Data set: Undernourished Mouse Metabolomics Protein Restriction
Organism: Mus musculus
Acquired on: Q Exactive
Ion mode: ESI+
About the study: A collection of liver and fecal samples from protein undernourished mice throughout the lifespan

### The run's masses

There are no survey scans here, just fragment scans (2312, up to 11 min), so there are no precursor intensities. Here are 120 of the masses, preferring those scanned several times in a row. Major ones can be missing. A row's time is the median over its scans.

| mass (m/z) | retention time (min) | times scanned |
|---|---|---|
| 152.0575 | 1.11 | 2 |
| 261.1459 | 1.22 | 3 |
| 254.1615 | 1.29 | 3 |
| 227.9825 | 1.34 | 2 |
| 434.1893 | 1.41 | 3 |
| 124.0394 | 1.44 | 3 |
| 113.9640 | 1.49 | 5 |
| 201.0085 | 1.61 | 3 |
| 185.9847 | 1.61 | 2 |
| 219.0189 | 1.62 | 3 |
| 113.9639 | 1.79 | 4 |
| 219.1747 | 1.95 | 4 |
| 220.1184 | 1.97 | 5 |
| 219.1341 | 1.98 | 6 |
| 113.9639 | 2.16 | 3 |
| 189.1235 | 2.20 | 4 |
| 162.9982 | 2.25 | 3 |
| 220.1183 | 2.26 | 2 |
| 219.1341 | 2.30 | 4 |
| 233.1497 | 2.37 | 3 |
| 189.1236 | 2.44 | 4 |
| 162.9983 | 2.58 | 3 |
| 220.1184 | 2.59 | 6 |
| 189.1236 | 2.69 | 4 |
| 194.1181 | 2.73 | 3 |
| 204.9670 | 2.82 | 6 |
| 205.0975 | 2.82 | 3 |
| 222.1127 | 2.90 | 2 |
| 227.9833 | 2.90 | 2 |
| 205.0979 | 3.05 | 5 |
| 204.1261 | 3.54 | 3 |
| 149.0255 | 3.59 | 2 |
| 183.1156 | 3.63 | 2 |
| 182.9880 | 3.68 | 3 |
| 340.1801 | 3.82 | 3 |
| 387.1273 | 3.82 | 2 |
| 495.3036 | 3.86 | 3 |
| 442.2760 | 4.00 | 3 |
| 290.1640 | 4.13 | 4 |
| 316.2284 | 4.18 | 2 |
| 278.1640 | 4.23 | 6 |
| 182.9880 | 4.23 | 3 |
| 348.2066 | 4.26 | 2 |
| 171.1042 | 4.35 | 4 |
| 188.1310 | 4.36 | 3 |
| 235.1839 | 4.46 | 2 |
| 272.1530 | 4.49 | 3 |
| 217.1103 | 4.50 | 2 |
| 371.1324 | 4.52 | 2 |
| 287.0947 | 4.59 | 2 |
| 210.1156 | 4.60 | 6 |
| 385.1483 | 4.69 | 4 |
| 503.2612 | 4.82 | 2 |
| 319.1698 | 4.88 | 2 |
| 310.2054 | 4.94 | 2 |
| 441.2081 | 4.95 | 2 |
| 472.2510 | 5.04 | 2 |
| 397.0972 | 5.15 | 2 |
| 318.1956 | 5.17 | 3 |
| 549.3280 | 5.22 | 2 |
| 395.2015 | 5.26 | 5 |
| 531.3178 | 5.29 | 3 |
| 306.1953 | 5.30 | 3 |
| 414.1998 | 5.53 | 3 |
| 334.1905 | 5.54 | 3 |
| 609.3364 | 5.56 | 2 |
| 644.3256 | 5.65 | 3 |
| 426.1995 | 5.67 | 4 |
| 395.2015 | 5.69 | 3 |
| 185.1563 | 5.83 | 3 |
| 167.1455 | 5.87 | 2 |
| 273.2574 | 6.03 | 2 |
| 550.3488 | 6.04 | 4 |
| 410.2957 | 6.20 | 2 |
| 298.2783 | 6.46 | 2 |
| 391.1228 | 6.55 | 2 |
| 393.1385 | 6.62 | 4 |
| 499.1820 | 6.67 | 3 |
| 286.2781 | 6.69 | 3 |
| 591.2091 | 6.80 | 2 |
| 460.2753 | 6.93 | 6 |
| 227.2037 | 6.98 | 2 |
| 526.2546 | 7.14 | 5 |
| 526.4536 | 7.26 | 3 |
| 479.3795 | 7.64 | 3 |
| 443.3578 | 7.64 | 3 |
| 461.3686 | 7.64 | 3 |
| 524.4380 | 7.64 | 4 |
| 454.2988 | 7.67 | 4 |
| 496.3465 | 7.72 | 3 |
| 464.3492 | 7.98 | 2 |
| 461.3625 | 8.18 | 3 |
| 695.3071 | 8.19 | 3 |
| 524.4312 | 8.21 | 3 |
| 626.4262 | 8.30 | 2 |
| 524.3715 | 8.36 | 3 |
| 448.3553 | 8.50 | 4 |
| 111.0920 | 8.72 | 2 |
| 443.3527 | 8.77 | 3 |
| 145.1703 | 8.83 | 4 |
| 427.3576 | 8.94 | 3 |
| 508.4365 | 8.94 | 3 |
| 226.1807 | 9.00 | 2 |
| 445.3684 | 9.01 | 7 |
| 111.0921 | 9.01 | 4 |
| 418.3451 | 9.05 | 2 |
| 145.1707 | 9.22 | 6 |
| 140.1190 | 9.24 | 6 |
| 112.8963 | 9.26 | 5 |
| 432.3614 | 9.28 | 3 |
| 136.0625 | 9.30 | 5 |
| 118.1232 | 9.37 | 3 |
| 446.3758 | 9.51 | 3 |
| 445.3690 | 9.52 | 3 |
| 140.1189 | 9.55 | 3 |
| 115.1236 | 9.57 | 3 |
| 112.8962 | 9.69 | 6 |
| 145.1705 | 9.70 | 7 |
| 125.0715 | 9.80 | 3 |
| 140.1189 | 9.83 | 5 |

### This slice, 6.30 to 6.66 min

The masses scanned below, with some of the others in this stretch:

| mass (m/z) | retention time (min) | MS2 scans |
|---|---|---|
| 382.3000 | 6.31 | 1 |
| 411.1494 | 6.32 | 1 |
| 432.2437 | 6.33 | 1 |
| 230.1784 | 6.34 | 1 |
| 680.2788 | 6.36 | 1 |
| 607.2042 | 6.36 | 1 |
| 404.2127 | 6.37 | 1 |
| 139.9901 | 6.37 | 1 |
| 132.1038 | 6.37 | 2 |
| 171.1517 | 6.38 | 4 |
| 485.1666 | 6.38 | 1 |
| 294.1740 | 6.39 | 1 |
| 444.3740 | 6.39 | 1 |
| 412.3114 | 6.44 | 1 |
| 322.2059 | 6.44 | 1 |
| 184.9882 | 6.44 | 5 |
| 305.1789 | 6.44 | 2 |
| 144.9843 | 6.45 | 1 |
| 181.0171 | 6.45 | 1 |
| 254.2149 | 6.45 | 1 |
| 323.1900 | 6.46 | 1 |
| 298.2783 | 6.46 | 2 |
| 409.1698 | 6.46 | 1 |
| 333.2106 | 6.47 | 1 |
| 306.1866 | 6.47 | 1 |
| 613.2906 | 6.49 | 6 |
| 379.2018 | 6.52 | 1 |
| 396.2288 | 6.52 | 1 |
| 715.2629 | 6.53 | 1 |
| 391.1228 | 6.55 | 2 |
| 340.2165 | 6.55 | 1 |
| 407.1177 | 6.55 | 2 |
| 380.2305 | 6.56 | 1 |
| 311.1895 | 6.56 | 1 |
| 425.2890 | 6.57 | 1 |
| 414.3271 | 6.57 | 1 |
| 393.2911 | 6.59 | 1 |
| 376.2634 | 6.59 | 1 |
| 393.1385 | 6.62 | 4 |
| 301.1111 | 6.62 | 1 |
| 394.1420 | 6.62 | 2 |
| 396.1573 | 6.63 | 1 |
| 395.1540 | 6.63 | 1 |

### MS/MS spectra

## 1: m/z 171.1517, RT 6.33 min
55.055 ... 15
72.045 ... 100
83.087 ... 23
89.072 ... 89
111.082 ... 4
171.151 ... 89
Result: Tentatively 3-Cyclohexyl-1,1-dimethylurea, CN(C)C(=O)NC1CCCCC1 (C9H18N2O, [M+H]+). This scan alone may not settle the call.
Structure candidates for C9H18N2O [M+H]+, most likely first: 3-Cyclohexyl-1,1-dimethylurea, CN(C)C(=O)NC1CCCCC1: 0.59; other: 0.41
Peaks: 55.055 C4H7+; 72.045 C3H6NO+ loss of C6H13N; 83.087 C6H11+ loss of C3H8N2O; 89.072 C3H9N2O+ loss of C6H10; 111.082 C7H11O+ loss of C2H8N2; 171.151 precursor

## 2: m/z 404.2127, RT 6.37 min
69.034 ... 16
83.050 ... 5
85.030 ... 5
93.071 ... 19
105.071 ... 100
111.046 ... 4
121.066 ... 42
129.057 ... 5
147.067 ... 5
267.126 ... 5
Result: [M+H-H2O]+ of C23H27N5O3; a weak lead is Prazobind, COc1cc2nc(N3CCN(C(=O)C4=CC5C=CC4CC5)CC3)nc(N)c2cc1OC or something close to it. This scan alone may not settle the call.
Structure candidates for C23H27N5O3 [M+H-H2O]+, most likely first: Prazobind, COc1cc2nc(N3CCN(C(=O)C4=CC5C=CC4CC5)CC3)nc(N)c2cc1OC: 0.30; other: 0.70
Peaks: 69.034 C4H5O+; 83.050 C5H7O+; 85.030 C4H5O2+; 93.071 C7H9+; 105.071 C8H9+; 111.046 C6H7O2+; 121.066 C8H9O+; 147.067 C7H7N4+; 267.126 C15H15N4O+

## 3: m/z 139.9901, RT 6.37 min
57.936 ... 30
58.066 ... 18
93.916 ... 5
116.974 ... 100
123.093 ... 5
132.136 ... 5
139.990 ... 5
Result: Reads as inorganic or metal-containing ion.

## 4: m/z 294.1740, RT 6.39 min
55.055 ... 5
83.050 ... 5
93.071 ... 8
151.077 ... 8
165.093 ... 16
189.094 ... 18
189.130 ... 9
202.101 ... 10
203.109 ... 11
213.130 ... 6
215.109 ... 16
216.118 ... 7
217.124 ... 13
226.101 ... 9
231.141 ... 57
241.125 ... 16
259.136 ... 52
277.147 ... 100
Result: Ion formula probably C16H24NO4+. This scan alone may not settle the call.
Structure candidates for C16H20O4 [M+NH4]+, most likely first: CC1=C(C)C(=O)C(CCC2(C)CCC(=O)O2)=C(C)C1=O: 0.14; other: 0.86
Peaks: 55.055 C4H7+; 83.050 C5H7O+; 93.071 C7H9+; 151.077 C9H11O2+; 189.130 C13H17O+; 203.109 C13H15O2+ loss of C3H9NO2; 213.130 C15H17O+; 217.124 C14H17O2+ loss of C2H7NO2; 231.141 C15H19O2+ loss of CH5NO2; 241.125 C16H17O2+ loss of 2 H2O + NH3; 259.136 C16H19O3+ loss of H2O + NH3; 277.147 C16H21O4+ loss of NH3

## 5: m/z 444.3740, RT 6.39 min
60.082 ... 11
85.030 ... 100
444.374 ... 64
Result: Ion C25H50NO5+, likely [M+H]+ of C25H49NO5; structure open. Likely class: Fatty Acyls.
Peaks: 60.082 C3H10N+; 85.030 C4H5O2+; 444.374 precursor

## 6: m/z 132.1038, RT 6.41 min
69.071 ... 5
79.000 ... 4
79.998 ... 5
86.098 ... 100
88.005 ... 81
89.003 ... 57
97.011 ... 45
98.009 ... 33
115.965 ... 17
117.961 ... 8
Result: Ion formula C6H14NO2+; adduct and structure open. This scan alone may not settle the call. Much of the strong signal is not assigned to this ion.

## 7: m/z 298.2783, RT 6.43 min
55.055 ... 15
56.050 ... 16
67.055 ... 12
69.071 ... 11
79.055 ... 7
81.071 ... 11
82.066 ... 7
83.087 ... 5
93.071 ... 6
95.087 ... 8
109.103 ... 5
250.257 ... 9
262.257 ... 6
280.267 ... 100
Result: Ion formula probably C18H36NO2+. This scan alone may not settle the call.
Peaks: 55.055 C4H7+; 56.050 C3H6N+; 67.055 C5H7+; 69.071 C5H9+; 79.055 C6H7+; 81.071 C6H9+; 82.066 C5H8N+; 83.087 C6H11+; 93.071 C7H9+; 95.087 C7H11+; 109.103 C8H13+; 280.267 C18H34NO+ loss of H2O

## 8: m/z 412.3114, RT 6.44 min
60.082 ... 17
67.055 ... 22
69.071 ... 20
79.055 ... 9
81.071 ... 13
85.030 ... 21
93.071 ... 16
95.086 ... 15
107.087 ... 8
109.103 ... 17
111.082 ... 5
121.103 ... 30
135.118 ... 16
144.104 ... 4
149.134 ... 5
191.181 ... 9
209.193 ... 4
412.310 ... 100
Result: Tentatively the lipid CAR 16:2;O (C23H41NO5, [M+H]+). This scan alone may not settle the call.
Peaks: 60.082 C3H10N+; 67.055 C5H7+; 69.071 C5H9+; 79.055 C6H7+; 81.071 C6H9+; 85.030 C4H5O2+; 93.071 C7H9+; 95.086 C7H11+; 107.087 C8H11+; 109.103 C8H13+; 111.082 C7H11O+; 121.103 C9H13+; 135.118 C10H15+; 144.104 C7H14NO2+; 149.134 C11H17+; 191.181 C14H23+; 209.193 C14H25O+; 412.310 precursor

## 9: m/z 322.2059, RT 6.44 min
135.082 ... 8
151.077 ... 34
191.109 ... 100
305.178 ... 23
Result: Mass differences fit NH3 to 305.178. Candidate ion formulas, none certain: C15H32NO4S+, score 0.71. Under C15H32NO4S+: assigned ions: 305.178 C15H29O4S+, 191.109 C9H19O2S+, 151.077 C6H15O2S+. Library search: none.

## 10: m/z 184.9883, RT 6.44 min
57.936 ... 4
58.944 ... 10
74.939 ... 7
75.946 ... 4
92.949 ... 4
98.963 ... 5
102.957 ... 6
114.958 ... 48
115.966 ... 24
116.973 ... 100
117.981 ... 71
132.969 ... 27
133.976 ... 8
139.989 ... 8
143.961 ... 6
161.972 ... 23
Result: Reads as inorganic or metal-containing ion.

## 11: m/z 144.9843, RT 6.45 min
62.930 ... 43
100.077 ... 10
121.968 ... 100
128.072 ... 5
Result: Reads as inorganic or metal-containing ion.

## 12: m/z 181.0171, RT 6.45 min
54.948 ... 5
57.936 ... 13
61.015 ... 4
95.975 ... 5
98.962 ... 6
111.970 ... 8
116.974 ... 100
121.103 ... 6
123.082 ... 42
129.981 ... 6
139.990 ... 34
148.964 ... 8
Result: Reads as inorganic or metal-containing ion.

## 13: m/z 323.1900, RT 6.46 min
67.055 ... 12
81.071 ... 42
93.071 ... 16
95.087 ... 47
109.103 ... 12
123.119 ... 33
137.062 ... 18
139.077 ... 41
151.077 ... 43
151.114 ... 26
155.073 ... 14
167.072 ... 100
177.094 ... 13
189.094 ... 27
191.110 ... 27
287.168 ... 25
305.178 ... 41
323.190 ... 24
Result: Ion formula C18H27O5+; adduct and structure open.
Peaks: 67.055 C5H7+; 81.071 C6H9+; 93.071 C7H9+; 95.087 C7H11+; 109.103 C8H13+; 123.119 C9H15+; 137.062 C8H9O2+; 139.077 C8H11O2+; 151.077 C9H11O2+; 167.072 C9H11O3+; 305.178 C18H25O4+ loss of H2O

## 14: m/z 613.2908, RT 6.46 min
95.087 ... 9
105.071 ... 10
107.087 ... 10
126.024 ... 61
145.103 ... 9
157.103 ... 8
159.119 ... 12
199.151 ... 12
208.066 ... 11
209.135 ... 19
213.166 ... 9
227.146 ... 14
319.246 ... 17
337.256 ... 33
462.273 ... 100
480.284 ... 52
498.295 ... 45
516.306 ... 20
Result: [M+NH4]+ of C26H45NO10S2; a weak lead is 3-Sulfocholyltaurine, CC(CCC(=O)NCCS(=O)(=O)O)C1CCC2C3C(O)CC4CC(OS(=O)(=O)O)CCC4(C)C3CC(O)C12C or something close to it.
Structure candidates for C26H45NO10S2 [M+NH4]+, most likely first: 3-Sulfocholyltaurine, CC(CCC(=O)NCCS(=O)(=O)O)C1CCC2C3C(O)CC4CC(OS(=O)(=O)O)CCC4(C)C3CC(O)C12C: 0.26; CC(CCC(=O)NCCS(=O)(=O)O)C1CCC2C3C(OS(=O)(=O)O)CC4CC(O)CCC4(C)C3CC(O)C12C: 0.16; other: 0.58
Peaks: 95.087 C7H11+; 105.071 C8H9+; 107.087 C8H11+; 126.024 C2H8NO3S+; 159.119 C9H19S+; 498.295 C23H48NO6S2+

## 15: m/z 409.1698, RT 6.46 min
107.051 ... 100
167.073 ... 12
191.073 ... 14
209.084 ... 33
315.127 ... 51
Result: Ion C24H25O6+, likely [M+H]+ of C24H24O6; structure open. This scan alone may not settle the call.
Peaks: 107.051 C7H7O+; 191.073 C11H11O3+; 315.127 C18H19O5+ loss of C6H6O

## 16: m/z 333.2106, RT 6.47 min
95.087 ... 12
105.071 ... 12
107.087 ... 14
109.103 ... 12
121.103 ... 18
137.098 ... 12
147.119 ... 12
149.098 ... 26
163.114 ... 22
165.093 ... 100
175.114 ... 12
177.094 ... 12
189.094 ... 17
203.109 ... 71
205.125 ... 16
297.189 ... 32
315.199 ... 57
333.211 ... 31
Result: Ion formula C20H29O4+; adduct and structure open.
Peaks: 95.087 C7H11+; 105.071 C8H9+; 107.087 C8H11+; 109.103 C8H13+; 121.103 C9H13+; 137.098 C9H13O+; 149.098 C10H13O+; 163.114 C11H15O+; 203.109 C13H15O2+; 315.199 C20H27O3+ loss of H2O

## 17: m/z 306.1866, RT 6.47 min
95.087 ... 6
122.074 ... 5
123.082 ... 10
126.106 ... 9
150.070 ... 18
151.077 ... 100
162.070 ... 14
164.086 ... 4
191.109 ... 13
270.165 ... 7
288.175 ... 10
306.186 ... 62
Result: By mass alone: 95.087 C7H11+. Candidate ion formulas, none certain: C13H28N3O3S+, score 0.48. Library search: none.

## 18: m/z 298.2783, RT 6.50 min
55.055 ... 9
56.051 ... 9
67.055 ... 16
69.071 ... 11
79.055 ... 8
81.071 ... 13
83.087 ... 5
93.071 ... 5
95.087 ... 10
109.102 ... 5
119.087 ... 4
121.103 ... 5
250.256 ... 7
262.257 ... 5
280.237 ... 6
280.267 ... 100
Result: Ion formula probably C18H36NO2+. This scan alone may not settle the call.
Peaks: 55.055 C4H7+; 56.051 C3H6N+; 67.055 C5H7+; 69.071 C5H9+; 79.055 C6H7+; 81.071 C6H9+; 83.087 C6H11+; 93.071 C7H9+; 95.087 C7H11+; 109.102 C8H13+; 119.087 C9H11+; 121.103 C9H13+; 280.267 C18H34NO+ loss of H2O

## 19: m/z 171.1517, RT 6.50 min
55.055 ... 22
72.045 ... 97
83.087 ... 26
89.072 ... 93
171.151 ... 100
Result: Ion C9H19N2O+, likely [M+H]+ of C9H18N2O; structure open.
Structure candidates for C9H18N2O [M+H]+, most likely first: 3-Cyclohexyl-1,1-dimethylurea, CN(C)C(=O)NC1CCCCC1: 0.14; other: 0.86
Peaks: 55.055 C4H7+; 72.045 C3H6NO+ loss of C6H13N; 83.087 C6H11+ loss of C3H8N2O; 89.072 C3H9N2O+ loss of C6H10

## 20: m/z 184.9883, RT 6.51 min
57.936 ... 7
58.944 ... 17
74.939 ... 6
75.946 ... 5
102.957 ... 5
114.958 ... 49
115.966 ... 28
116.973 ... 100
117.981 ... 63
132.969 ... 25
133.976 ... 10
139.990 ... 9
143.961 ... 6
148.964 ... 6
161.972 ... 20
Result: Reads as inorganic or metal-containing ion.

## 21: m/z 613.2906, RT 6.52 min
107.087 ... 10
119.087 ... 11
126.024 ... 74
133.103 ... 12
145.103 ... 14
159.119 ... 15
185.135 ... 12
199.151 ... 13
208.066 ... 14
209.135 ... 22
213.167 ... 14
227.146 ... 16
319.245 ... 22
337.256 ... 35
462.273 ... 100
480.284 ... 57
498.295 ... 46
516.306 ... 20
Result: [M+NH4]+ of C26H45NO10S2; a weak lead is 3-Sulfocholyltaurine, CC(CCC(=O)NCCS(=O)(=O)O)C1CCC2C3C(O)CC4CC(OS(=O)(=O)O)CCC4(C)C3CC(O)C12C or something close to it. Likely class: Steroids and steroid derivatives.
Structure candidates for C26H45NO10S2 [M+NH4]+, most likely first: 3-Sulfocholyltaurine, CC(CCC(=O)NCCS(=O)(=O)O)C1CCC2C3C(O)CC4CC(OS(=O)(=O)O)CCC4(C)C3CC(O)C12C: 0.26; CC(CCC(=O)NCCS(=O)(=O)O)C1CCC2C3C(OS(=O)(=O)O)CC4CC(O)CCC4(C)C3CC(O)C12C: 0.16; other: 0.58
Peaks: 107.087 C8H11+; 126.024 C2H8NO3S+; 159.119 C9H19S+; 185.135 C11H21S+; 209.135 C13H21S+; 213.167 C13H25S+; 227.146 C13H23OS+; 498.295 C23H48NO6S2+

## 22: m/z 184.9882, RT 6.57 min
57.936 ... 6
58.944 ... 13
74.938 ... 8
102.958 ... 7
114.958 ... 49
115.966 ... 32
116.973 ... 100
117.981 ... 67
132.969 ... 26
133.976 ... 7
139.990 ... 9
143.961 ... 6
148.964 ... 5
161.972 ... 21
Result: Reads as inorganic or metal-containing ion.

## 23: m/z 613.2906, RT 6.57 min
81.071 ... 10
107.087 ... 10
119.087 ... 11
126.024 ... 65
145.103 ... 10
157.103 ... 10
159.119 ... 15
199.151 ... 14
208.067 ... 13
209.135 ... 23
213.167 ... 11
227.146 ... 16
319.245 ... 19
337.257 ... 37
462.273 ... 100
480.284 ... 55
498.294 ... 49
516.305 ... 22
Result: [M+NH4]+ of C26H45NO10S2; a weak lead is 3-Sulfocholyltaurine, CC(CCC(=O)NCCS(=O)(=O)O)C1CCC2C3C(O)CC4CC(OS(=O)(=O)O)CCC4(C)C3CC(O)C12C or something close to it.
Structure candidates for C26H45NO10S2 [M+NH4]+, most likely first: 3-Sulfocholyltaurine, CC(CCC(=O)NCCS(=O)(=O)O)C1CCC2C3C(O)CC4CC(OS(=O)(=O)O)CCC4(C)C3CC(O)C12C: 0.26; CC(CCC(=O)NCCS(=O)(=O)O)C1CCC2C3C(OS(=O)(=O)O)CC4CC(O)CCC4(C)C3CC(O)C12C: 0.16; other: 0.58
Peaks: 81.071 C6H9+; 107.087 C8H11+; 126.024 C2H8NO3S+; 145.103 C8H17S+; 213.167 C13H25S+; 227.146 C13H23OS+; 498.294 C23H48NO6S2+

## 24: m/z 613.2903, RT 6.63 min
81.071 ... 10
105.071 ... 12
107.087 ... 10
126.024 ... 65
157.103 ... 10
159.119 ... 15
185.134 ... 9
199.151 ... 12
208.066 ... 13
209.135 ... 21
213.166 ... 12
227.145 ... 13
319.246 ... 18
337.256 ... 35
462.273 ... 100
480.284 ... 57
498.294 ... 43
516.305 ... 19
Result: [M+NH4]+ of C26H45NO10S2; a weak lead is 3-Sulfocholyltaurine, CC(CCC(=O)NCCS(=O)(=O)O)C1CCC2C3C(O)CC4CC(OS(=O)(=O)O)CCC4(C)C3CC(O)C12C or something close to it.
Structure candidates for C26H45NO10S2 [M+NH4]+, most likely first: 3-Sulfocholyltaurine, CC(CCC(=O)NCCS(=O)(=O)O)C1CCC2C3C(O)CC4CC(OS(=O)(=O)O)CCC4(C)C3CC(O)C12C: 0.26; CC(CCC(=O)NCCS(=O)(=O)O)C1CCC2C3C(OS(=O)(=O)O)CC4CC(O)CCC4(C)C3CC(O)C12C: 0.16; other: 0.58
Peaks: 81.071 C6H9+; 105.071 C8H9+; 107.087 C8H11+; 126.024 C2H8NO3S+; 159.119 C9H19S+; 199.151 C12H23S+; 498.294 C23H48NO6S2+

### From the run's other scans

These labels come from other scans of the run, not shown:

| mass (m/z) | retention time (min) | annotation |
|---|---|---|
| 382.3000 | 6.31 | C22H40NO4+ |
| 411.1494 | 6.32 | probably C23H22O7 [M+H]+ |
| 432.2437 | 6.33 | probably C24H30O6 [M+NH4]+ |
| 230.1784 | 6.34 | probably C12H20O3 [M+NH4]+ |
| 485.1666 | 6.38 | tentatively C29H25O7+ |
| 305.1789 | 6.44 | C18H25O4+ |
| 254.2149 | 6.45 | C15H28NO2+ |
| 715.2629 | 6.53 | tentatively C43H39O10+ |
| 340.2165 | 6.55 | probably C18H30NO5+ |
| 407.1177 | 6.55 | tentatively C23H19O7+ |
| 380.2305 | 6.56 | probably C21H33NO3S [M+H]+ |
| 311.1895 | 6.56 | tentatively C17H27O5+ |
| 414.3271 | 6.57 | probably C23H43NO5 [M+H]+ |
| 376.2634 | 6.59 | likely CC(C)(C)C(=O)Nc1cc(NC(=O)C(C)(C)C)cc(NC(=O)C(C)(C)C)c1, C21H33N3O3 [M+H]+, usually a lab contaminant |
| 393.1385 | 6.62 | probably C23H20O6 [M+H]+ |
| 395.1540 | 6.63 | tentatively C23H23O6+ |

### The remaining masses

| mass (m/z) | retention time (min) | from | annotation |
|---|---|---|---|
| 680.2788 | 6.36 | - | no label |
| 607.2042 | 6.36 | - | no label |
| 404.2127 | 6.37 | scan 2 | tentatively Prazobind or an isomer, C23H27N5O3 [M+H-H2O]+ |
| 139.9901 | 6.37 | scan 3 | probably an inorganic or metal-containing ion |
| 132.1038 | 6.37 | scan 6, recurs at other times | probably C6H14NO2+ (the spectrum may be mixed) (perhaps background, or a peak's tail) |
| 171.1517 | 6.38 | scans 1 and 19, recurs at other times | tentatively 3-Cyclohexyl-1,1-dimethylurea, C9H18N2O [M+H]+ (perhaps background, or a peak's tail) |
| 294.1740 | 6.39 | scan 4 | tentatively C16H24NO4+ |
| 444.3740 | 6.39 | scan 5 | probably C25H49NO5 [M+H]+ |
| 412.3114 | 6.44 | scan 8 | tentatively CAR 16:2;O, C23H41NO5 [M+H]+ |
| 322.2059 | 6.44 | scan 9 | no label |
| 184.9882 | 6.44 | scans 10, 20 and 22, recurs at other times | probably an inorganic or metal-containing ion (perhaps background, or a peak's tail) |
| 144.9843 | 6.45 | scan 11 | probably an inorganic or metal-containing ion |
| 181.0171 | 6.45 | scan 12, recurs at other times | probably an inorganic or metal-containing ion (perhaps background, or a peak's tail) |
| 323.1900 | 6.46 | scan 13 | C18H27O5+ |
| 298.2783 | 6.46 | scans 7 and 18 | tentatively C18H36NO2+ |
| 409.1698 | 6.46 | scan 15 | probably C24H24O6 [M+H]+ |
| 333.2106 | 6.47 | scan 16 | C20H29O4+ |
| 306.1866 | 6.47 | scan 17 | no label |
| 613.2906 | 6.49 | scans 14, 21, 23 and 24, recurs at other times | tentatively 3-Sulfocholyltaurine or an isomer, C26H45NO10S2 [M+NH4]+ (perhaps background, or a peak's tail) |
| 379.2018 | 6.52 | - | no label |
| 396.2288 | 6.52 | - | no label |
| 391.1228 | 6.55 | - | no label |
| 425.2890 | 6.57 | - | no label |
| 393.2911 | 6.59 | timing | probably [M+NH4]+ of the molecule that gives 376.2634 (C21H33N3O3), usually a lab contaminant |
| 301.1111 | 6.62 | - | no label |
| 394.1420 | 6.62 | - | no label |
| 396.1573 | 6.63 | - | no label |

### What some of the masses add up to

- At 6.59 min, 2 masses probably come from one molecule, likely CC(C)(C)C(=O)Nc1cc(NC(=O)C(C)(C)C)cc(NC(=O)C(C)(C)C)c1 (C21H33N3O3), usually a lab contaminant: 376.2634 [M+H]+ and 393.2911 [M+NH4]+.